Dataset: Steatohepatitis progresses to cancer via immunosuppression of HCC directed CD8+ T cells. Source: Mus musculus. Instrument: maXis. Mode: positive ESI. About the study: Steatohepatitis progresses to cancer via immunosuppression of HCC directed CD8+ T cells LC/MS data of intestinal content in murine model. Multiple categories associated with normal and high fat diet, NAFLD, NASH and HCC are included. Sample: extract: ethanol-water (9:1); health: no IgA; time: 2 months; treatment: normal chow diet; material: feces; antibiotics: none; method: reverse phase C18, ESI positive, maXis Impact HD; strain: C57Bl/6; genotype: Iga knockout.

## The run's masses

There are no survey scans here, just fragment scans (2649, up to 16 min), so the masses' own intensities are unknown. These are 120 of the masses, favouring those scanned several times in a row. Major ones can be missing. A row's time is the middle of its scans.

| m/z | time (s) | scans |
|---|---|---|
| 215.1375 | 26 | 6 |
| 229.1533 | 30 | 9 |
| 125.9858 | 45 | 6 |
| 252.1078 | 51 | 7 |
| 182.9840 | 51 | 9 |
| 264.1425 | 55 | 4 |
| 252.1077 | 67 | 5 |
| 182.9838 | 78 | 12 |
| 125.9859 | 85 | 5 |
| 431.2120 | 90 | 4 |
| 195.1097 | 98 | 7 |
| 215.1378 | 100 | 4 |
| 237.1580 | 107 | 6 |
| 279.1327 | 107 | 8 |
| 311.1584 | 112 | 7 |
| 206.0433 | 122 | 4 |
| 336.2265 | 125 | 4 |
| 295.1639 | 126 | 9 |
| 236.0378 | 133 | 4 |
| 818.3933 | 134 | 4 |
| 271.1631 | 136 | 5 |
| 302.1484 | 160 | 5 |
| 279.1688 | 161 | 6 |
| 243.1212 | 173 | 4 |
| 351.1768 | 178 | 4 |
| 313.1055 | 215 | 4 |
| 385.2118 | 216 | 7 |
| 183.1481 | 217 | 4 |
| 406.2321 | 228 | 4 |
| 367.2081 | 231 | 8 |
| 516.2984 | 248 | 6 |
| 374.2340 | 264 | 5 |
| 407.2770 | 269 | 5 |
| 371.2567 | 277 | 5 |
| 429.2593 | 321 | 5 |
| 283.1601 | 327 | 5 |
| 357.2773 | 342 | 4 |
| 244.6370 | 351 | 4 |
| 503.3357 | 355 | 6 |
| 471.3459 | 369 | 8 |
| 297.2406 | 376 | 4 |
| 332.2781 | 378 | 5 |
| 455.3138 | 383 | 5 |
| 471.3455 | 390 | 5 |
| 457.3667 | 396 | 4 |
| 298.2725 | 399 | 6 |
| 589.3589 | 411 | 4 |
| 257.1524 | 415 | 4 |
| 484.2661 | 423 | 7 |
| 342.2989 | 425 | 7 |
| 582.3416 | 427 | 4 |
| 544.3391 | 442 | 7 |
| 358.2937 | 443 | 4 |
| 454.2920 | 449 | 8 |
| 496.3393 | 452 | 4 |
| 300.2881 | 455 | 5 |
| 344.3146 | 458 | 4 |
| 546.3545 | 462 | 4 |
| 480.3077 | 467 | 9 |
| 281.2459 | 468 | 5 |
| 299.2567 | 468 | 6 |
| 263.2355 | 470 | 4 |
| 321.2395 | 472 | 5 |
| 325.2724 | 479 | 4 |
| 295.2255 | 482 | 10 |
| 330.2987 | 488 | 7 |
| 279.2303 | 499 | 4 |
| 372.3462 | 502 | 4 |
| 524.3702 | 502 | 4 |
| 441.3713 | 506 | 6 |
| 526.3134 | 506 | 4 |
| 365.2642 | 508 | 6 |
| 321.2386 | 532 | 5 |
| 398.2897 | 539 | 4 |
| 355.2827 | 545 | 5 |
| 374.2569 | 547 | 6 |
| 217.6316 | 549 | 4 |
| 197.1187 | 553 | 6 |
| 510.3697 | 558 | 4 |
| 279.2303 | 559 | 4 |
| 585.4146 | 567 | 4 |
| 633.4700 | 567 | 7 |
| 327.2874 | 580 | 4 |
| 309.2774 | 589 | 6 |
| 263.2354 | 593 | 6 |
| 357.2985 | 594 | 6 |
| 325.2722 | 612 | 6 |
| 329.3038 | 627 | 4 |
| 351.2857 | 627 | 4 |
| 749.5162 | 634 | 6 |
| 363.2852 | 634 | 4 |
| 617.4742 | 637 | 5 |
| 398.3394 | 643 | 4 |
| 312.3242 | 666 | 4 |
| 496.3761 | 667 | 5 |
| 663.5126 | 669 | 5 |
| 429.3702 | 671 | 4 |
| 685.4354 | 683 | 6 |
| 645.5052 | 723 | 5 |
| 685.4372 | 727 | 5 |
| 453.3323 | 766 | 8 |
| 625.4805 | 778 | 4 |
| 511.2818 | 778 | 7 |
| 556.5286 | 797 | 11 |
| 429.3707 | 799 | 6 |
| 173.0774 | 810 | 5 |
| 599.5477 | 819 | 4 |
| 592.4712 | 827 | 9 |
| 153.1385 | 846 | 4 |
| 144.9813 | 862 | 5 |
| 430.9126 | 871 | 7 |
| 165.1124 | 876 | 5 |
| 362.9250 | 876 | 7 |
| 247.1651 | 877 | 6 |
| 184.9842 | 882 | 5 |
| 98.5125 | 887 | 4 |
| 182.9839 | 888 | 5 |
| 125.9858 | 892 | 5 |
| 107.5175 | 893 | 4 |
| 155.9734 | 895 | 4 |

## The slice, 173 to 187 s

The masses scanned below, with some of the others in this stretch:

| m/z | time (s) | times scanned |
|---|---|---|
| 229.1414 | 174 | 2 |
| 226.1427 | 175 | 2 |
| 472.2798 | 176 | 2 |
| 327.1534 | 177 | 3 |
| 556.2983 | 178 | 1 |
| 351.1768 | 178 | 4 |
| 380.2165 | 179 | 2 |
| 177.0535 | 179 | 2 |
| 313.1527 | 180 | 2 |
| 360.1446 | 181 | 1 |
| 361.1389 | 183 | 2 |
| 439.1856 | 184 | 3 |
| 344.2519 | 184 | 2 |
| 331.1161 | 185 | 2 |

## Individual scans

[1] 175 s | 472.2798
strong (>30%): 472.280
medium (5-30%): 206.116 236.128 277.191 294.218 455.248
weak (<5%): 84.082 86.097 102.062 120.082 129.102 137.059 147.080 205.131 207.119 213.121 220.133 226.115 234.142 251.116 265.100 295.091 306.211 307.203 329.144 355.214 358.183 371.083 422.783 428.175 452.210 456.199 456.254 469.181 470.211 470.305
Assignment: Low-mass fragments fit 86.097 C5H12N+, 84.082 C5H10N+. Possible markers: 86.097 (leucine or isoleucine immonium). Formula: undetermined. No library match.

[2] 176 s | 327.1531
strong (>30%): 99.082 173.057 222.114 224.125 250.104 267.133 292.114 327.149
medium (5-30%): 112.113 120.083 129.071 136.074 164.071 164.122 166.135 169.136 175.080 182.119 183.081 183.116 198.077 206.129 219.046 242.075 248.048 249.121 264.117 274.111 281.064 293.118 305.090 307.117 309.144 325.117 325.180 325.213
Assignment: Losses from the precursor: H2O to 309.144, H2O + NH3 to 292.114, C2H4O2 to 267.133. The ion is C15H23N2O6+. A better scan would help confirm this.

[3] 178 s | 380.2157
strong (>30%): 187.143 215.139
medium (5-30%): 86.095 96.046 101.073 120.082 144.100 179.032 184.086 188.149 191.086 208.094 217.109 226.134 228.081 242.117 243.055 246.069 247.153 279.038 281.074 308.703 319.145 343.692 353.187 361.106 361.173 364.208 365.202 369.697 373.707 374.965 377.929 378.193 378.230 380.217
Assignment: C19H30N3O5+; most likely C19H29N3O5 as [M+H]+. No structure assigned. A better scan would help confirm this. Confidence 0.92.

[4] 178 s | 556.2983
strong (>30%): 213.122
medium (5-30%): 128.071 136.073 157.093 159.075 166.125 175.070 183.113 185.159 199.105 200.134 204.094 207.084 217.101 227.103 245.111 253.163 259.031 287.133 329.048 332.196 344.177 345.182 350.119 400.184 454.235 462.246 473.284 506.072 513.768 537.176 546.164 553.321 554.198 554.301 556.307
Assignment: Low-mass fragments fit 128.071 C6H10NO2+. Formula: undetermined. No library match.

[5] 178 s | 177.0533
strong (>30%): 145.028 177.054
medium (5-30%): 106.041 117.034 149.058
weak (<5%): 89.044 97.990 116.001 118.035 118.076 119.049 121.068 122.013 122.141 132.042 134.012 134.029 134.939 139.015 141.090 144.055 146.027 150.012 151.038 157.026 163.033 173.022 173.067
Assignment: Peaks explained: 149.058 C9H9O2+, 145.028 C9H5O2+, 117.034 C8H5O+. C10H9O3+; most likely C10H8O3 as [M+H]+. No structure assigned. Confidence 0.90.

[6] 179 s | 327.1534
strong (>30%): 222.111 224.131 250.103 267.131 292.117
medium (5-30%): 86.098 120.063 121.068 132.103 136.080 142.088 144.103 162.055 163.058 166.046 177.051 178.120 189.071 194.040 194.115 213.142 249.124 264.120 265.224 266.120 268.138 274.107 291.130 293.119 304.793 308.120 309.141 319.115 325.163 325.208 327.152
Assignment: Losses from the precursor: H2O to 309.141, H2O + NH3 to 292.117, 2 H2O to 291.130, C2H4O2 to 267.131. The ion is C15H23N2O6+. A better scan would help confirm this. Confidence 0.97.

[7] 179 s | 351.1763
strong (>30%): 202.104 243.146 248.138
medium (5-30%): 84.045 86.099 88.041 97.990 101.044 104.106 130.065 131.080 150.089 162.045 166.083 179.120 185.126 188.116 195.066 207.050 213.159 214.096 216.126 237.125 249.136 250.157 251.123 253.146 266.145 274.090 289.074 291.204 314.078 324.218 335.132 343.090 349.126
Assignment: Low-mass fragments fit 131.080 C5H11N2O2+, 130.065 C9H8N+, 104.106 C5H14NO+, 84.045 C4H6NO+. Possible markers: 130.065 (indole methylene), 84.045 (glutamate or glutamine fragment). Formula: undetermined. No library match.

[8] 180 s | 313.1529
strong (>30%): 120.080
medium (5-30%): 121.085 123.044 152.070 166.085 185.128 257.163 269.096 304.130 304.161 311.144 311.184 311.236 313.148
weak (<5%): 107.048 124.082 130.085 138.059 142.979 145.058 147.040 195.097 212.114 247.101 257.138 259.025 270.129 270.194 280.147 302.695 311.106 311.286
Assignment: Peaks explained: 166.085 C9H12NO2+, 120.080 C8H10N+. Tentatively Phe-Phe, NC(Cc1ccccc1)C(=O)NC(Cc1ccccc1)C(=O)O or a related isomer (C18H20N2O3, [M+H]+). Confidence 0.58.

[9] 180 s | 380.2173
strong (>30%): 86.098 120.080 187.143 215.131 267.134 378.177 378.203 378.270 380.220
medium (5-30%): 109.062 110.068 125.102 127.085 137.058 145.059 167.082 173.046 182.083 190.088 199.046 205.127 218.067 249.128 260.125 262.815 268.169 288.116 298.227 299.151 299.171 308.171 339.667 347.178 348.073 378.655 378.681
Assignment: C19H30N3O5+; most likely C19H29N3O5 as [M+H]+. No structure assigned. A better scan would help confirm this. Confidence 0.92.

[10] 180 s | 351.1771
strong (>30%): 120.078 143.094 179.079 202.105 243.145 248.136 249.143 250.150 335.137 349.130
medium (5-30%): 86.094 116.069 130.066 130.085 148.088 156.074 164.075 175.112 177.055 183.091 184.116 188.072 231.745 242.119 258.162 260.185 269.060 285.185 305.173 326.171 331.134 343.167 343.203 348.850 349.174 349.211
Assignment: Losses from the precursor: CH2O2 to 305.173. Tentative composition C14H27N2O8+. The call may need more than this one scan. Confidence 0.53.

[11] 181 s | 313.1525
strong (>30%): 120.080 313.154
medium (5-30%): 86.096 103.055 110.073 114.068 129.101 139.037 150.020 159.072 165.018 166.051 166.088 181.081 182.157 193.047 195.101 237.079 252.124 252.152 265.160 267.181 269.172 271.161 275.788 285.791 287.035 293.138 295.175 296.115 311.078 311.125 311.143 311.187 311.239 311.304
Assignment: Assigned ions: 120.080 C8H10N+, 103.055 C8H7+. C18H21N2O3+; most likely C18H20N2O3 as [M+H]+. No structure assigned. Confidence 0.89.
Ranked candidates for C18H20N2O3 [M+H]+:
- Phe-Phe, NC(Cc1ccccc1)C(=O)NC(Cc1ccccc1)C(=O)O: 0.35
- other: 0.65

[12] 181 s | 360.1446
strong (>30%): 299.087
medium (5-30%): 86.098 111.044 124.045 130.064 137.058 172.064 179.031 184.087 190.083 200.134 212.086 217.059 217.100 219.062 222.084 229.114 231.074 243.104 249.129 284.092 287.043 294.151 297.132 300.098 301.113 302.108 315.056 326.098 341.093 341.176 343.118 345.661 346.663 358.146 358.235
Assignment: Tentative composition C19H22NO6+. A better scan would help confirm this. Confidence 0.71.

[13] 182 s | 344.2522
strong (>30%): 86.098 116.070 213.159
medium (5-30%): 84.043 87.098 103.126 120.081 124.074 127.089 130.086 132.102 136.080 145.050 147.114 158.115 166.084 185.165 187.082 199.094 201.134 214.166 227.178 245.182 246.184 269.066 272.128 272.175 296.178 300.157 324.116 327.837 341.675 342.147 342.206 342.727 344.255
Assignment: C17H34N3O4+; most likely C17H33N3O4 as [M+H]+. No structure assigned. A better scan would help confirm this. Confidence 0.74.
Ranked candidates for C17H33N3O4 [M+H]+:
- Ile-Val-Ile, CCC(C)C(N)C(=O)NC(C(=O)NC(C(=O)O)C(C)CC)C(C)C: 0.15
- Leu-Val-Ile, CCC(C)C(NC(=O)C(NC(=O)C(N)CC(C)C)C(C)C)C(=O)O: 0.06
- Leu-Val-Leu, CC(C)CC(N)C(=O)NC(C(=O)NC(CC(C)C)C(=O)O)C(C)C: 0.04
- Val-Ile-Ile, CCC(C)C(NC(=O)C(NC(=O)C(N)C(C)C)C(C)CC)C(=O)O: 0.04
- Ile-Val-Leu, CCC(C)C(N)C(=O)NC(C(=O)NC(CC(C)C)C(=O)O)C(C)C: 0.04
- other: 0.67

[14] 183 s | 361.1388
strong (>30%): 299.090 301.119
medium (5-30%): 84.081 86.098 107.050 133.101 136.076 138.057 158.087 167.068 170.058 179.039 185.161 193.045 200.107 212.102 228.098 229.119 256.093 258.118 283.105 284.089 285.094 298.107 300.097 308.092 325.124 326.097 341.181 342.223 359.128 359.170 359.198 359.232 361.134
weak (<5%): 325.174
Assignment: Losses from the precursor: C2H4O2 to 301.119. Candidate ion formulas, none certain: C18H21N2O6+, score 0.68. Top candidate: [M+H]+ of C18H20N2O6. Assuming C18H21N2O6+: assigned product ions: 301.119 C16H17N2O4+, 299.090 C17H15O5+, 284.089 C16H14NO4+. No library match.

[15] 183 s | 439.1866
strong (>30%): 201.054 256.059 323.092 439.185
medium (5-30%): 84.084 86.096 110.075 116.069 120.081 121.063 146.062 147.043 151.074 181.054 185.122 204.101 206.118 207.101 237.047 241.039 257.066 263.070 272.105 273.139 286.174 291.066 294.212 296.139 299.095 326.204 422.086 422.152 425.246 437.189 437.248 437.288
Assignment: Tentative composition C24H27N2O6+. A better scan would help confirm this. Confidence 0.66.

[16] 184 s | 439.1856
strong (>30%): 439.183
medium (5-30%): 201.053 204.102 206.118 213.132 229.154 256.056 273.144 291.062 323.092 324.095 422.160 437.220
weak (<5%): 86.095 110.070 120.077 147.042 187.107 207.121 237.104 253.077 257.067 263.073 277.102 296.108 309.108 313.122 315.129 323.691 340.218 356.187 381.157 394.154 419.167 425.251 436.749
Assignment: Losses from the precursor: NH3 to 422.160. Tentative composition C24H27N2O6+. A better scan would help confirm this. Confidence 0.85.

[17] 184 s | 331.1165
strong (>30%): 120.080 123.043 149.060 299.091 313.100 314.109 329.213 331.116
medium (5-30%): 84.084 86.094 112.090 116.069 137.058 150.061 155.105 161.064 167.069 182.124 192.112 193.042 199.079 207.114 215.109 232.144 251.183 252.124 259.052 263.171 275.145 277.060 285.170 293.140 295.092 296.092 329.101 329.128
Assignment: Losses from the precursor: CH4O to 299.091. Low-mass fragments fit 116.069 C5H10NO2+, 86.094 C5H12N+. Possible markers: 86.094 (leucine or isoleucine immonium). Formula: undetermined. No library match.

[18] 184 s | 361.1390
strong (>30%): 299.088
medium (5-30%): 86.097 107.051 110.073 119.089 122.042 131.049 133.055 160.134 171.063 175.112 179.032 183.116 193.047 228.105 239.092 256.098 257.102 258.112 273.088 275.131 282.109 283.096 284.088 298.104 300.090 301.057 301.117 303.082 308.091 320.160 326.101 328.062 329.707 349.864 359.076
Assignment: Losses from the precursor: H2O + NH3 to 326.101, C2H4O2 to 301.117. Low-mass fragments fit 86.097 C5H12N+. Possible markers: 86.097 (leucine or isoleucine immonium). Formula: undetermined. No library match.

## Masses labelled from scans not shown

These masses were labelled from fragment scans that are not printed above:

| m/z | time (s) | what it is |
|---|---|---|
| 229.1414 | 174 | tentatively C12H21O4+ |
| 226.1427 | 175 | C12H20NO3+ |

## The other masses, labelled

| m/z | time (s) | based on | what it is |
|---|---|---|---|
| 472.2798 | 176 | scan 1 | no label |
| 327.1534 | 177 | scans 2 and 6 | probably C15H23N2O6+ |
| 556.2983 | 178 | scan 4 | no label |
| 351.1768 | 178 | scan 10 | tentatively C14H27N2O8+ |
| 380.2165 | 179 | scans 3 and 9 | probably C19H29N3O5 [M+H]+ |
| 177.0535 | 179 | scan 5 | probably C10H8O3 [M+H]+ |
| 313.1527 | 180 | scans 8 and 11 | tentatively Phe-Phe or an isomer, C18H20N2O3 [M+H]+ |
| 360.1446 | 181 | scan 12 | tentatively C19H22NO6+ |
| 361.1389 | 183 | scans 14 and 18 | no label |
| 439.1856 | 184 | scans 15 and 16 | tentatively C24H27N2O6+ |
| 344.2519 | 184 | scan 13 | probably C17H33N3O4 [M+H]+ |
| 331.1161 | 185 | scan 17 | no label |